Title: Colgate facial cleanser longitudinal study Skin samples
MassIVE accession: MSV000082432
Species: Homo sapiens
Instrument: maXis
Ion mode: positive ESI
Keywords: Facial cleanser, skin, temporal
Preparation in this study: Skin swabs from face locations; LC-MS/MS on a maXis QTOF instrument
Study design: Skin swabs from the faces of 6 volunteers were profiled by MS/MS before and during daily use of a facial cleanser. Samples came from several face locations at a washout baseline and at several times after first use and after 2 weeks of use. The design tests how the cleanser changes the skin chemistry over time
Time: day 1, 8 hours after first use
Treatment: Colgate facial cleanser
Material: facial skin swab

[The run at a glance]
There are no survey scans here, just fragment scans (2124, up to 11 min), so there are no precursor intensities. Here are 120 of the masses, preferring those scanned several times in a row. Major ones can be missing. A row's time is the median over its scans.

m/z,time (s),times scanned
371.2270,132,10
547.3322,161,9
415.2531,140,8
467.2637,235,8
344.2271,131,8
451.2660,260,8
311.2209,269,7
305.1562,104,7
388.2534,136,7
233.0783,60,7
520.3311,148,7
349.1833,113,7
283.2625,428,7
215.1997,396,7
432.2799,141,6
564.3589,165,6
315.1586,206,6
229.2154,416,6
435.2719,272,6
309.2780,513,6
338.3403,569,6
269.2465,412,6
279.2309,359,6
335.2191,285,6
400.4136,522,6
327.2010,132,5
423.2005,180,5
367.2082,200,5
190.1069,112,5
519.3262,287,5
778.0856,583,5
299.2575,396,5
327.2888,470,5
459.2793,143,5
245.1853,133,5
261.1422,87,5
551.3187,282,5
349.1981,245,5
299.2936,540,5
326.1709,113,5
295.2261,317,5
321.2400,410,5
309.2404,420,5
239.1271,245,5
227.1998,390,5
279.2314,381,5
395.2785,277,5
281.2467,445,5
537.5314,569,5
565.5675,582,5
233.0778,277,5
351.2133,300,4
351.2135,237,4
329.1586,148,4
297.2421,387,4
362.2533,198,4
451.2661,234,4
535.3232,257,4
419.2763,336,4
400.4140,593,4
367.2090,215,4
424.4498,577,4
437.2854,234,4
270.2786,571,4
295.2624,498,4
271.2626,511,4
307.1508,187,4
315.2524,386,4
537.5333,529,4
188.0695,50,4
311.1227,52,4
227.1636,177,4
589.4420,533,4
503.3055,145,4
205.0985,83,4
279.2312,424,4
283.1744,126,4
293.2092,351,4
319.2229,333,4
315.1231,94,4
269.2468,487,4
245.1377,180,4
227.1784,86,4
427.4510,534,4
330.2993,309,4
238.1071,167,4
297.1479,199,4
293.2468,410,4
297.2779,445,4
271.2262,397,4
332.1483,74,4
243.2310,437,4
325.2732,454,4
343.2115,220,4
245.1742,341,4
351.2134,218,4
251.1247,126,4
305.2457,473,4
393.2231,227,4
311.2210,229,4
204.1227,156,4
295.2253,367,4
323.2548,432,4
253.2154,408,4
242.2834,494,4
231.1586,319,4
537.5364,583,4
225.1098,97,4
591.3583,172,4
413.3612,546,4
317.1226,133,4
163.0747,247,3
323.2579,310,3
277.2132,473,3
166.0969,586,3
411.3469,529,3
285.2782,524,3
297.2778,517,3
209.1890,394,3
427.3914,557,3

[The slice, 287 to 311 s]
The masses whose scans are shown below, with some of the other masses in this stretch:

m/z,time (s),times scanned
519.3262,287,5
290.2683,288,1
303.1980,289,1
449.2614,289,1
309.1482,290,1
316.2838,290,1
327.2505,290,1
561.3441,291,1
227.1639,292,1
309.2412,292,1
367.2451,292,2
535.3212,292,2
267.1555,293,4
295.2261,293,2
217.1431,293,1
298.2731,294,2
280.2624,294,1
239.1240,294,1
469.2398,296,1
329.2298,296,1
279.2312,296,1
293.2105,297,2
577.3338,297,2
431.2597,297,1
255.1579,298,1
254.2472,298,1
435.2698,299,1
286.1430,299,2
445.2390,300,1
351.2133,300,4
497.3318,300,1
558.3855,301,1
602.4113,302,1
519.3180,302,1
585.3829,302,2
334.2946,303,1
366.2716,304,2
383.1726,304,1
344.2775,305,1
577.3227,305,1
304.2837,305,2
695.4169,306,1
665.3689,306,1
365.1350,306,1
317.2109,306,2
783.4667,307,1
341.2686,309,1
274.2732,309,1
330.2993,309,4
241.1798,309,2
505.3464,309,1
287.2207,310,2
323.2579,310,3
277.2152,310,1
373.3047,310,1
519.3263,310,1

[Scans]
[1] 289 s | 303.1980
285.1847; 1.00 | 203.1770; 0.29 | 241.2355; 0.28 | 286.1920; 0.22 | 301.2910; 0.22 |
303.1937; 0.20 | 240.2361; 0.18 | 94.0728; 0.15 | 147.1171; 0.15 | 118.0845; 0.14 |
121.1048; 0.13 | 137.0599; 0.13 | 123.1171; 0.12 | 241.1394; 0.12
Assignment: Fragments with one fitting formula: 147.1171 C11H15+, 123.1171 C9H15+, 118.0845 C5H12NO2+. No confident formula. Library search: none.

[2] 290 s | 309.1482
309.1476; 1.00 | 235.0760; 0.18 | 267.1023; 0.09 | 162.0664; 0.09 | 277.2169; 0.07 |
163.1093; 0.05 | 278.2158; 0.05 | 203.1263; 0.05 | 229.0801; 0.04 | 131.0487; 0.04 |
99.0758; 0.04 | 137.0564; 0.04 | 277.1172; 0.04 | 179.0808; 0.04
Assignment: Best ion formula, uncertain: C20H21O3+.

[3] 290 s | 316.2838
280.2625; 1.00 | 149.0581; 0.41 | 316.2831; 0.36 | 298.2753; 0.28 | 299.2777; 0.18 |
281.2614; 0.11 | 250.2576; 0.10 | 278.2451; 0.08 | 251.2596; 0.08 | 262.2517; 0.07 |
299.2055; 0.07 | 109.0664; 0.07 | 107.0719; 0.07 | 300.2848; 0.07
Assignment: C18H38NO3+; most likely C18H37NO3 as [M+H]+. No structure assigned.
Assigned peaks:
- 262.2517 C18H32N+ loss of 3 H2O
- 280.2625 C18H34NO+ loss of 2 H2O
- 298.2753 C18H36NO2+ loss of H2O
- 316.2831 C18H38NO3+ precursor
Ranked candidates for C18H37NO3 [M+H]+:
- Prosopine, CC(O)CCCCCCCCCCC1CCC(O)C(CO)N1 (11%)
- not listed (89%)

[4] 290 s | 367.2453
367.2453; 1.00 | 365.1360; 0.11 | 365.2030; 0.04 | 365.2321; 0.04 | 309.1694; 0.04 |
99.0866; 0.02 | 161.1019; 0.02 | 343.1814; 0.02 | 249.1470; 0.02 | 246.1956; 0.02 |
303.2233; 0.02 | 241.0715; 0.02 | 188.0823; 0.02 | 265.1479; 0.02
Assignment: Best ion formula, uncertain: C21H35O5+. This scan alone may not settle the call.

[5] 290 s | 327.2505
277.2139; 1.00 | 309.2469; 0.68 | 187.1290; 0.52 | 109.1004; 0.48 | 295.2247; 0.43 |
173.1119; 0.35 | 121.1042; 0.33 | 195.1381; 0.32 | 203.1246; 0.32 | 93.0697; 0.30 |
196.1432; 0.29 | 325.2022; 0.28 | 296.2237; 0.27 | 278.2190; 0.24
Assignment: Best ion formula, uncertain: C19H35O4+. This scan alone may not settle the call. Some main peaks are unassigned, so the spectrum may be mixed.

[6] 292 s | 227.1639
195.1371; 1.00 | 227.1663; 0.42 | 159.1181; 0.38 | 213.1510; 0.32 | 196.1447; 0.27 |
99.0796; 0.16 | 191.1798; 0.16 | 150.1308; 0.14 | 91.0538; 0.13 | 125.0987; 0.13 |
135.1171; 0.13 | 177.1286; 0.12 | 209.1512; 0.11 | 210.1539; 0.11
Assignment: C13H23O3+; most likely C13H22O3 as [M+H]+. No structure assigned.
Assigned peaks:
- 91.0538 C7H7+
- 99.0796 C6H11O+
- 135.1171 C10H15+ loss of C3H8O3
- 195.1371 C12H19O2+ loss of CH4O
- 209.1512 C13H21O2+ loss of H2O

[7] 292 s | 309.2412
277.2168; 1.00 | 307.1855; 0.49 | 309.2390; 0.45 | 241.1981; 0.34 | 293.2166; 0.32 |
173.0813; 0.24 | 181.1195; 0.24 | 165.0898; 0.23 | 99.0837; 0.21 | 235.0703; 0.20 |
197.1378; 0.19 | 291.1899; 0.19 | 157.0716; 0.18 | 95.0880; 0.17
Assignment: Best ion formula, uncertain: C19H33O3+. Some main peaks are unassigned, so the spectrum may be mixed.

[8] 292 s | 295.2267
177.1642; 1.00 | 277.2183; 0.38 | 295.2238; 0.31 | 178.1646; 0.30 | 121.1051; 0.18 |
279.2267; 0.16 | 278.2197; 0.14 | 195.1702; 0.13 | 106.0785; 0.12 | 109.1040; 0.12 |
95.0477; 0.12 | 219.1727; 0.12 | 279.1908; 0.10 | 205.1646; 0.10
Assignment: Ion formula C18H31O3+; adduct and structure open.

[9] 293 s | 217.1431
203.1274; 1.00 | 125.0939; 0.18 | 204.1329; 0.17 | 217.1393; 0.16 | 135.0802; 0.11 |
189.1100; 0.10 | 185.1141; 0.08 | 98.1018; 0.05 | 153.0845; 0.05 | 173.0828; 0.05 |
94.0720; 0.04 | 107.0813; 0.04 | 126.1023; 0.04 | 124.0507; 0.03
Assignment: C11H21O4+; most likely C11H20O4 as [M+H]+. No structure assigned. This scan alone may not settle the call.
Assigned peaks:
- 135.0802 C9H11O+
- 189.1100 C9H17O4+ loss of C2H4
- 203.1274 C10H19O4+ loss of CH2
Ranked candidates for C11H20O4 [M+H]+:
- Undecanedioic acid, O=C(O)CCCCCCCCCC(=O)O (13%)
- Dimethyl azelate, COC(=O)CCCCCCCC(=O)OC (9%)
- 10-Methoxy-10-oxodecanoic acid, COC(=O)CCCCCCCCC(=O)O (6%)
- not listed (72%)

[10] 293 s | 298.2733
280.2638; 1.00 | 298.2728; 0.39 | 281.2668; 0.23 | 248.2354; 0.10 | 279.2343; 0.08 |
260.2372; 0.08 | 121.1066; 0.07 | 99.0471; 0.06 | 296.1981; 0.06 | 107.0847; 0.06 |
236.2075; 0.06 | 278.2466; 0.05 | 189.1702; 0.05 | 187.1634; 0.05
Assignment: Comes out with scan 3, and the two masses fit one molecule, C18H37NO3, as [M+H]+ there and [M+H-H2O]+ here. The ion is then C18H36NO2+.
Assigned peaks:
- 107.0847 C8H11+
- 248.2354 C17H30N+
- 280.2638 C18H34NO+ loss of H2O
- 298.2728 C18H36NO2+ precursor

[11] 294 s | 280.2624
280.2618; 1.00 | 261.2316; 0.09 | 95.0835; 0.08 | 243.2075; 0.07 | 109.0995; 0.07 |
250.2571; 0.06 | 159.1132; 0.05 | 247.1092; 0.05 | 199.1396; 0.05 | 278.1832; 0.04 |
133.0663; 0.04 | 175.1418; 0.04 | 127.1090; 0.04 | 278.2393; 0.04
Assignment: Best ion formula, uncertain: C18H34NO+.

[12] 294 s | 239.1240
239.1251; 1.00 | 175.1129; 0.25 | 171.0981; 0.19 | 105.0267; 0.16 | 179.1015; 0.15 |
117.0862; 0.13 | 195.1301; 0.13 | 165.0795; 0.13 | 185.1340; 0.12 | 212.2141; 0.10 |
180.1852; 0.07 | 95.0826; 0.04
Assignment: Appears at about the same time as scan 9, and together they fit one molecule, C11H20O4, as [M+H]+ there and [M+Na]+ here. That would make the ion C11H20NaO4+.

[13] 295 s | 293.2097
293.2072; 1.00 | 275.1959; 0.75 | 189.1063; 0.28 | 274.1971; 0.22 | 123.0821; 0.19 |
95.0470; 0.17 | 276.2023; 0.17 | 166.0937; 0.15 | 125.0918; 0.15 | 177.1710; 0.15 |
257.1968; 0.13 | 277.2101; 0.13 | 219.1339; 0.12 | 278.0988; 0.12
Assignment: No confident formula. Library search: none.

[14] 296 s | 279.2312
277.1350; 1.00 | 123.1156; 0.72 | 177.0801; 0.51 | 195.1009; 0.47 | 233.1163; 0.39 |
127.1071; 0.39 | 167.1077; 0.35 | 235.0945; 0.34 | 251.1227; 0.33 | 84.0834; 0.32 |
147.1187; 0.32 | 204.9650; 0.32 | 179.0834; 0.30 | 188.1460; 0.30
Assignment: Best ion formula, uncertain: C18H31O2+. Some main peaks are unassigned, so the spectrum may be mixed.

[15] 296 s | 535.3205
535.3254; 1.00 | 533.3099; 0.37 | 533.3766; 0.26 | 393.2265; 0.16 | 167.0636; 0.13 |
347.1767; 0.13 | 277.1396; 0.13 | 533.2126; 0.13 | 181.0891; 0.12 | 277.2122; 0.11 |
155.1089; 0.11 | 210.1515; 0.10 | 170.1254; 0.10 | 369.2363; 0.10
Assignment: No confident formula. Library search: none.

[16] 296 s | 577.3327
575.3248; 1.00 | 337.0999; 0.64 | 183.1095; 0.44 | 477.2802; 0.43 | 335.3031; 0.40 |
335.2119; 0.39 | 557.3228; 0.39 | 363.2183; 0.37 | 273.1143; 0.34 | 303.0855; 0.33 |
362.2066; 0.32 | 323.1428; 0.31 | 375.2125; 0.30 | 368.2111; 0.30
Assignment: Losses from the precursor: HF to 557.3228. No confident formula. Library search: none.

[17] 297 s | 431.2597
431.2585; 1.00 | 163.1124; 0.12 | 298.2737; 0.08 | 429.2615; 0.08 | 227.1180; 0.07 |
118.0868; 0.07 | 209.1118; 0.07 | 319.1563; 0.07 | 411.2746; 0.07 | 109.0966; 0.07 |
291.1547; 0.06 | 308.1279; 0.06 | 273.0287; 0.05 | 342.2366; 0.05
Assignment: Ion formula C20H40NaO8+; adduct and structure open. Another ion of the same compound would help confirm this.

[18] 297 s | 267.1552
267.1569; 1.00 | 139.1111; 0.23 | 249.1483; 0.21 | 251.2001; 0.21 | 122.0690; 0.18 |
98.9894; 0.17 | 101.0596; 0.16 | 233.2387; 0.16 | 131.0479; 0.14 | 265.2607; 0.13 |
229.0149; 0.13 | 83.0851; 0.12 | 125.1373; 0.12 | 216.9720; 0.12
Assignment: Best ion formula, uncertain: C13H24NaO4+. This scan alone may not settle the call.

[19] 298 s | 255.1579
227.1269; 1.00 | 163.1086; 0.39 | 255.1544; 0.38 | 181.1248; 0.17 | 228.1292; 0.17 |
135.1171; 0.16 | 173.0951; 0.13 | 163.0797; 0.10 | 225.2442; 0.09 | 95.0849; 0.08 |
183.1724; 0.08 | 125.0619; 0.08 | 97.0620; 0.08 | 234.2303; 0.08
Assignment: Best ion formula, uncertain: C12H24NaO4+. This scan alone may not settle the call.

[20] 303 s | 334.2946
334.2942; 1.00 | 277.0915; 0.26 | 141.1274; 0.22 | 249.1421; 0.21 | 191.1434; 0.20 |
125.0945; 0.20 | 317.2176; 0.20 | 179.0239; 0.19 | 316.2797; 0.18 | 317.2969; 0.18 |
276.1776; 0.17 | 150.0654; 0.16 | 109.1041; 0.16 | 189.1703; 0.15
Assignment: Best ion formula, uncertain: C18H40NO4+. This scan alone may not settle the call.

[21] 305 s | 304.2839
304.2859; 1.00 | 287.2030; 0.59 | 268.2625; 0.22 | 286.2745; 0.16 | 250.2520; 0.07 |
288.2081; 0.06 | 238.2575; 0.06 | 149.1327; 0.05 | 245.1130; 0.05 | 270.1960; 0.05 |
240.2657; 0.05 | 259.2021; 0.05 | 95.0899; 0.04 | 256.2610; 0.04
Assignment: Best ion formula, uncertain: C17H38NO3+.

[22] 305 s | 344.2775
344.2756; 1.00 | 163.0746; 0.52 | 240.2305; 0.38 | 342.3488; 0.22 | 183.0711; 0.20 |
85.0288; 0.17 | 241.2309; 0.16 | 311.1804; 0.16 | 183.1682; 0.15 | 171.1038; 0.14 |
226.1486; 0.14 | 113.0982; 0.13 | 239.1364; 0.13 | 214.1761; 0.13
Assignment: Best ion formula, uncertain: C19H38NO4+. This scan alone may not settle the call.

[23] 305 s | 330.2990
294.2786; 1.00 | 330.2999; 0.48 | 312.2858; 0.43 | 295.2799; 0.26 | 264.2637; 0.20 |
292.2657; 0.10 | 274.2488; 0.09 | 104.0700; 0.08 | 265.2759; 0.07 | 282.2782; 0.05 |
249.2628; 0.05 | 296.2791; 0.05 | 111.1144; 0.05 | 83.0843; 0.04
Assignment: Ion formula C19H40NO3+; adduct and structure open. This scan alone may not settle the call.
Assigned peaks:
- 83.0843 C6H11+
- 104.0700 C4H10NO2+
- 282.2782 C18H36NO+ loss of CH4O2
- 294.2786 C19H36NO+ loss of 2 H2O
- 330.2999 C19H40NO3+ precursor

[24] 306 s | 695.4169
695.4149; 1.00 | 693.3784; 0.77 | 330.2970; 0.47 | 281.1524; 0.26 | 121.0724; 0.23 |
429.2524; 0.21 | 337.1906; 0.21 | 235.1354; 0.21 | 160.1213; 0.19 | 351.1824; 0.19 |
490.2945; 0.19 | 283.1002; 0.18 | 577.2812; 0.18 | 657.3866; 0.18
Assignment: Best ion formula, uncertain: C32H64NaO14+. Another ion of the same compound would help confirm this.

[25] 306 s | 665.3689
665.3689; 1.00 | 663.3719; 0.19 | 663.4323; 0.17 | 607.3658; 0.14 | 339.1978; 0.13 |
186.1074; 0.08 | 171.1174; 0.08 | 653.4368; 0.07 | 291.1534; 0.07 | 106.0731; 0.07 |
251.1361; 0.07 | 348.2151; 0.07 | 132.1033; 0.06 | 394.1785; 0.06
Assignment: Fragments with one fitting formula: 171.1174 C13H15+. No confident formula. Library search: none.

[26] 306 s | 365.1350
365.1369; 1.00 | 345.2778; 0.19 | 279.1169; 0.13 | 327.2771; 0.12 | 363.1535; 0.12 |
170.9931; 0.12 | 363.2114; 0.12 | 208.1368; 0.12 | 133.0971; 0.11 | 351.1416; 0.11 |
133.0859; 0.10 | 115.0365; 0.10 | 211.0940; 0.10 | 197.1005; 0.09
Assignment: Best ion formula, uncertain: C20H22NaO5+. Another ion of the same compound would help confirm this.

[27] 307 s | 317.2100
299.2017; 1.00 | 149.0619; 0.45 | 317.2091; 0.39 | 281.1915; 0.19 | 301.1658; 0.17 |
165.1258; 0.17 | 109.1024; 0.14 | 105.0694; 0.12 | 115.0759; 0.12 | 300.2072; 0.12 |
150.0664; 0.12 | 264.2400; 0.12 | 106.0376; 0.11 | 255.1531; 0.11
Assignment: C20H29O3+; most likely C20H28O3 as [M+H]+. No structure assigned.

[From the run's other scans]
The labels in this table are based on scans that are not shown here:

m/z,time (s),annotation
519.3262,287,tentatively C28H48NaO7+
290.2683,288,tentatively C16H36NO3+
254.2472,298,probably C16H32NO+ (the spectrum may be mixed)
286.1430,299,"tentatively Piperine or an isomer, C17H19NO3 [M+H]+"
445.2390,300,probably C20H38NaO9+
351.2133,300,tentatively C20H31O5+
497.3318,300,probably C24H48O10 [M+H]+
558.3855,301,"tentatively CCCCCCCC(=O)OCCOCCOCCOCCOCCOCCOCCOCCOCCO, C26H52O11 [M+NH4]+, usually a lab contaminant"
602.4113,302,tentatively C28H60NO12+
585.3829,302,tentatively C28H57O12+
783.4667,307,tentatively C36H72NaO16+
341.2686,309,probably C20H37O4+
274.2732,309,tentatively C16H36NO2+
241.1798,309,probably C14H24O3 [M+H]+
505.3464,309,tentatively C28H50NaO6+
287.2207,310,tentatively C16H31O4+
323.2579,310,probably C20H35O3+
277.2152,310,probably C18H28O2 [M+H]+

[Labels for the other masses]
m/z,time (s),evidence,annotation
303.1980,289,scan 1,unknown
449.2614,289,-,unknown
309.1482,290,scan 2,tentatively C20H21O3+
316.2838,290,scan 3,probably C18H37NO3 [M+H]+
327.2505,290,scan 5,tentatively C19H35O4+ (the spectrum may be mixed)
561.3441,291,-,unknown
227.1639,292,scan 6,probably C13H22O3 [M+H]+
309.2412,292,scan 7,tentatively C19H33O3+ (the spectrum may be mixed)
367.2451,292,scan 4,tentatively C21H35O5+
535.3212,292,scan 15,unknown
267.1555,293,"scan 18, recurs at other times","tentatively C13H24NaO4+ (perhaps background, or a peak's tail)"
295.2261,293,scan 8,probably C18H31O3+
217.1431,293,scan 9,probably C11H20O4 [M+H]+
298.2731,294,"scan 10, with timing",probably [M+H-H2O]+ of the molecule that gives 316.2838 (C18H37NO3)
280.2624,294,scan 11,tentatively C18H34NO+
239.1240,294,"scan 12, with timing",probably [M+Na]+ of the molecule that gives 217.1431 (C11H20O4)
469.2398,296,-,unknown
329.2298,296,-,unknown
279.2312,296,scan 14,tentatively C18H31O2+ (the spectrum may be mixed)
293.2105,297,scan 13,unknown
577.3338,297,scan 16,unknown
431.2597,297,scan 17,probably C20H40NaO8+
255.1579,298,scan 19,tentatively C12H24NaO4+
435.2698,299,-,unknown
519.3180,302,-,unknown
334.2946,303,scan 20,tentatively C18H40NO4+
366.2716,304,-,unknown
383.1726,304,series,"likely an ethoxylated polymer, one of a series with steps of C2H4O"
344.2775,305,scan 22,tentatively C19H38NO4+
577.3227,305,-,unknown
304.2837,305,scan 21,tentatively C17H38NO3+
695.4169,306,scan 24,tentatively C32H64NaO14+
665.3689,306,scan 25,unknown
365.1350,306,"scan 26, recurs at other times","tentatively C20H22NaO5+ (perhaps background, or a peak's tail)"
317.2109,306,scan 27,probably C20H28O3 [M+H]+
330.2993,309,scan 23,probably C19H40NO3+
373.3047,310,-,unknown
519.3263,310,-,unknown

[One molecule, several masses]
- At 290 s, 2 masses probably come from one molecule, C18H37NO3: 316.2838 [M+H]+ and 298.2731 [M+H-H2O]+.
- At 293 s, 2 masses probably come from one molecule, C11H20O4: 217.1431 [M+H]+ and 239.1240 [M+Na]+.